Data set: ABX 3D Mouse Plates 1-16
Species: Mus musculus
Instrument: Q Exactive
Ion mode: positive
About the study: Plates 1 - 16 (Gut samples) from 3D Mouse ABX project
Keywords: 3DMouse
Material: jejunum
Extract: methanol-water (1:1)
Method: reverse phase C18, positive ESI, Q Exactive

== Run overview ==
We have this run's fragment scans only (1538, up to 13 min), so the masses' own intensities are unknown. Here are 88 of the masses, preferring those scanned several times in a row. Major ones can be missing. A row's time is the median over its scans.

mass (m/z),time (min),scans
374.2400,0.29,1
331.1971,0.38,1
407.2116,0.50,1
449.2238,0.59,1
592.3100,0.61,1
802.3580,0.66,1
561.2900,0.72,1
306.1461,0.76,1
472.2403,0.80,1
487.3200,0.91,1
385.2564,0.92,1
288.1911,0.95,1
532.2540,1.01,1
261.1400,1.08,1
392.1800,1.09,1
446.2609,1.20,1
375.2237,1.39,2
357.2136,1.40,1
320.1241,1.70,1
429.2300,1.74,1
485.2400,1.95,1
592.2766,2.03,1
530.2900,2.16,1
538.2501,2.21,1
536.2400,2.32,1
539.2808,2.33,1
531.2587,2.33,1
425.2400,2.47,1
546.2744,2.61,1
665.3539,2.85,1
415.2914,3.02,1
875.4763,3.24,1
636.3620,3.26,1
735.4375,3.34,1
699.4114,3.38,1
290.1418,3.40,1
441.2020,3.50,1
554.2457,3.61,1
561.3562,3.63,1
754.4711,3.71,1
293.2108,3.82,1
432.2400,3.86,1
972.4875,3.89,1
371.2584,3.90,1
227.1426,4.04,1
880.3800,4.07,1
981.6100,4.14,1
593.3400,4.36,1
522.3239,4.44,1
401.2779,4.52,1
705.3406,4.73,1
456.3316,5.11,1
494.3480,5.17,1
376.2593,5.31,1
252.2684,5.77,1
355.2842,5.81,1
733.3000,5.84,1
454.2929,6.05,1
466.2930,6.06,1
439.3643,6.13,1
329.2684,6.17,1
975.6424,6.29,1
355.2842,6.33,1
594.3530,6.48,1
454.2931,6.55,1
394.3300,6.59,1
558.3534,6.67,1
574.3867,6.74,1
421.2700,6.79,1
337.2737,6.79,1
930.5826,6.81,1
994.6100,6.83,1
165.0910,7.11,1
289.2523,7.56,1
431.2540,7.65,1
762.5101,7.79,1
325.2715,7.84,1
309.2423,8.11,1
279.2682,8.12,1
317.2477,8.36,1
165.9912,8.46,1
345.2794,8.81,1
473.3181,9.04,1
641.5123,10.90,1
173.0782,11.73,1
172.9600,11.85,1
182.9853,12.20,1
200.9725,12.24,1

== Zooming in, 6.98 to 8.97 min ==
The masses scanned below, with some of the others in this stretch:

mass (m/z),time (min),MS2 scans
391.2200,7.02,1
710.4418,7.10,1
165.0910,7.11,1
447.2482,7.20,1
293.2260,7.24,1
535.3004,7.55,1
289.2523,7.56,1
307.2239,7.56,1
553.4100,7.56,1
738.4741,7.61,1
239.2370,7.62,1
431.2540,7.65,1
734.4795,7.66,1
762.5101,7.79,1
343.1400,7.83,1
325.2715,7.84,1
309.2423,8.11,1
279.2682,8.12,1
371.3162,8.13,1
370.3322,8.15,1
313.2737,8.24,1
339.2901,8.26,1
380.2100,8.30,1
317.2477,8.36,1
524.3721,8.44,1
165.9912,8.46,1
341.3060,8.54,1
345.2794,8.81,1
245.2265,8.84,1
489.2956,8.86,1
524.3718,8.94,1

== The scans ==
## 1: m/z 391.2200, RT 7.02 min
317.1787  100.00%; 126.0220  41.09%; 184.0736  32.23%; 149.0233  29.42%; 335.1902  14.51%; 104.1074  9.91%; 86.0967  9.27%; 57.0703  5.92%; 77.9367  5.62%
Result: Low-mass fragments fit 104.1074 C5H14NO+, 86.0967 C5H12N+, 57.0703 C4H9+.

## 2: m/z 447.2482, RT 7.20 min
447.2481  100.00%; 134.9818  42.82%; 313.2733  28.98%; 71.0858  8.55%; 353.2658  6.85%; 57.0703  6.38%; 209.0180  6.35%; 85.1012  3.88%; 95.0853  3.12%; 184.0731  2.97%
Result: C20H41NaO7P+; most likely C20H41O7P as [M+Na]+. No structure assigned. Likely class: Glycerophospholipids.
Fragment ions: 447.2481: precursor | 353.2658: C19H38NaO4+ loss of CH3O3P | 313.2733: C19H37O3+ loss of CH4NaO4P | 209.0180: C4H11NaO6P+ | 134.9818: CH5NaO4P+ | 95.0853: C7H11+ | 85.1012: C6H13+ | 71.0858: C5H11+ | 57.0703: C4H9+
Candidates for C20H41O7P [M+Na]+, with the chance of each: CCCCCCCCCCCCCCCC(=O)OCC(O)COP(=O)(O)OC: 0.51 | CCCCCCCCCCCCCCCC(=O)OC(CO)COP(=O)(O)OC (in silico): 0.05 | none of these: 0.44

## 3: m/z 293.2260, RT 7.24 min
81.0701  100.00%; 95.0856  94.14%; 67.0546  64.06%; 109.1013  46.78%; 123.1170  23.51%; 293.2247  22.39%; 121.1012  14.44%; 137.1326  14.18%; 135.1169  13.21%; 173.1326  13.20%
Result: Ion formula C22H29+; adduct and structure open.
Fragment ions: 293.2247: precursor | 173.1326: C13H17+ loss of C9H12 | 137.1326: C10H17+ loss of C12H12 | 135.1169: C10H15+ loss of C12H14 | 123.1170: C9H15+ loss of C13H14 | 121.1012: C9H13+ loss of C13H16 | 109.1013: C8H13+ loss of C14H16 | 95.0856: C7H11+ loss of C15H18 | 81.0701: C6H9+ | 67.0546: C5H7+
Candidates for C22H30O [M+H-H2O]+, with the chance of each: Desogestrel, C#CC1(O)CCC2C3CCC4=CCCCC4C3C(=C)CC21CC: 0.11 | none of these: 0.89

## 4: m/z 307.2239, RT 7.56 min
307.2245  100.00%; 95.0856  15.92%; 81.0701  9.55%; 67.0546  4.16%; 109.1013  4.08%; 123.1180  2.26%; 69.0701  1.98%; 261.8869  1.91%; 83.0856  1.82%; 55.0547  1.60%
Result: Ion formula C17H32NaO3+; adduct and structure open. Another ion of the same compound would help confirm this.
Fragment ions: 307.2245: precursor | 109.1013: C8H13+ loss of C9H19NaO3 | 95.0856: C7H11+ | 83.0856: C6H11+ | 81.0701: C6H9+ | 69.0701: C5H9+ | 67.0546: C5H7+ | 55.0547: C4H7+

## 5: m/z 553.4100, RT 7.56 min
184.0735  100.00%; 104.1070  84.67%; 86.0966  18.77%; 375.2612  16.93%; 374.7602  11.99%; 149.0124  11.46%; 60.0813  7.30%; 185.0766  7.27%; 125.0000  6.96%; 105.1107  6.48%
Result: Low-mass fragments fit 104.1070 C5H14NO+, 86.0966 C5H12N+, 60.0813 C3H10N+. Often a marker: 104.1070 (choline); isomers are possible.

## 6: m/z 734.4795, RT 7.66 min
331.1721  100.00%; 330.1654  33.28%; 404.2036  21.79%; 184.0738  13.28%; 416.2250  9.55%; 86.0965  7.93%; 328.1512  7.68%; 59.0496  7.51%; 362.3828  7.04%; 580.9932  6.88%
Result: Low-mass fragments fit 86.0965 C5H12N+, 59.0496 C3H7O+.

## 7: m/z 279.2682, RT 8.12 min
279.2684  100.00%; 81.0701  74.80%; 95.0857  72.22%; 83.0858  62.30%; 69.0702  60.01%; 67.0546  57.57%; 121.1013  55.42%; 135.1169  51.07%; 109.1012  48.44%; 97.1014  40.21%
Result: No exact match. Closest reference: FA 16:1 ([M+H-H2O]+ 237.2213), shifted by +42.0470 (+C3H6). 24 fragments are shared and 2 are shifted. Ion formula C19H35O+. Probably C3H6 more (longer chain); the site is not known. The formula is firmer than the structure.
Fragment ions: 279.2684: precursor | 135.1169: C10H15+ loss of C9H20O | 121.1013: C9H13+ loss of C10H22O | 109.1012: C8H13+ loss of C11H22O | 97.1014: C7H13+ loss of C12H22O | 95.0857: C7H11+ loss of C12H24O | 83.0858: C6H11+ loss of C13H24O | 81.0701: C6H9+ loss of C13H26O | 69.0702: C5H9+ | 67.0546: C5H7+

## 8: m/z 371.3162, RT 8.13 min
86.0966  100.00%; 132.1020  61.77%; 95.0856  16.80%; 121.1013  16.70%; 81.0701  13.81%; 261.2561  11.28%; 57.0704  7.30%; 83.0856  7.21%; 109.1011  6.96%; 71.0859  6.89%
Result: Low-mass fragments fit 132.1020 C6H14NO2+, 121.1013 C9H13+, 109.1011 C8H13+, 95.0856 C7H11+, 86.0966 C5H12N+, 83.0856 C6H11+, 81.0701 C6H9+, 71.0859 C5H11+, 57.0704 C4H9+. Often a marker: 86.0966 (leucine or isoleucine immonium); isomers are possible.

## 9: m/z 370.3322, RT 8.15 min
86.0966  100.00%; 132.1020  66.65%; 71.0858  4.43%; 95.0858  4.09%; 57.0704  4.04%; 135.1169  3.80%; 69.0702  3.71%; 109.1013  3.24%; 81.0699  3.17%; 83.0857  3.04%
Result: C22H44NO3+; most likely C22H43NO3 as [M+H]+. No structure assigned.
Fragment ions: 132.1020: C6H14NO2+ | 95.0858: C7H11+ | 86.0966: C5H12N+ | 71.0858: C5H11+ | 57.0704: C4H9+

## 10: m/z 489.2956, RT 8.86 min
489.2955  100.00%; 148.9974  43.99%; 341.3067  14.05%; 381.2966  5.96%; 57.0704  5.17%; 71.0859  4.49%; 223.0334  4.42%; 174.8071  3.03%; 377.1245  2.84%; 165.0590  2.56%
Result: C23H47NaO7P+; most likely C23H47O7P as [M+Na]+. No structure assigned.
Fragment ions: 489.2955: precursor | 381.2966: C21H42NaO4+ loss of C2H5O3P | 148.9974: C2H7NaO4P+ | 71.0859: C5H11+ | 57.0704: C4H9+
Candidates for C23H47O7P [M+Na]+, with the chance of each: CCCCCCCCCCCCCCCCCC(=O)OCC(O)COP(=O)(OC)OC (in silico): 0.17 | CCCCCCCCCCCCCCCCCC(=O)OCC(O)COP(=O)(O)OCC (in silico): 0.06 | none of these: 0.77

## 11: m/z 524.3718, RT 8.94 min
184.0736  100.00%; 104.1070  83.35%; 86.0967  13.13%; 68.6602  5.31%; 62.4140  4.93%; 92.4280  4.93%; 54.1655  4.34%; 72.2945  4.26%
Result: Ion formula C26H55NO7P+; adduct and structure open. Likely class: Glycerophospholipids.
Fragment ions: 184.0736: C5H15NO4P+ | 104.1070: C5H14NO+ | 86.0967: C5H12N+

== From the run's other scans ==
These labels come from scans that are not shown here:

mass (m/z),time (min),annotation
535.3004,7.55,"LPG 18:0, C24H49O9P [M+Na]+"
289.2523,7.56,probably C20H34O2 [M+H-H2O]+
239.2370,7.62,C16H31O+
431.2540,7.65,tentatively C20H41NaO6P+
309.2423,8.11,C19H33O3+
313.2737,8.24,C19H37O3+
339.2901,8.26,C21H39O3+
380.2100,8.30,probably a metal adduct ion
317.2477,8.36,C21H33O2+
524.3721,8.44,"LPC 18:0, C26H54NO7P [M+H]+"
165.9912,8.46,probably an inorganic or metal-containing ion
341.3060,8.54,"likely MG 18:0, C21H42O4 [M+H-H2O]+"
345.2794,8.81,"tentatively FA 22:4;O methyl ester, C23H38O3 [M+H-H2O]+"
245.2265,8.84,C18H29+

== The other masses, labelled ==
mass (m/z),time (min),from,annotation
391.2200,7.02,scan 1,unknown
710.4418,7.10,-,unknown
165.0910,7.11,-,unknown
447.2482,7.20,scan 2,probably C20H41O7P [M+Na]+
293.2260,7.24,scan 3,C22H29+
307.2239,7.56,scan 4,probably C17H32NaO3+
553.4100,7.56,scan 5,unknown
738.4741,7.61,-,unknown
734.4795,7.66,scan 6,unknown
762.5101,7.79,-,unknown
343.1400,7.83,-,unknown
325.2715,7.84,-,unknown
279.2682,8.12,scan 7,C19H35O+
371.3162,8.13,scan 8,unknown
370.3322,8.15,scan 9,probably C22H43NO3 [M+H]+
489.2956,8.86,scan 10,probably C23H47O7P [M+Na]+
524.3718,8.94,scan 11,C26H55NO7P+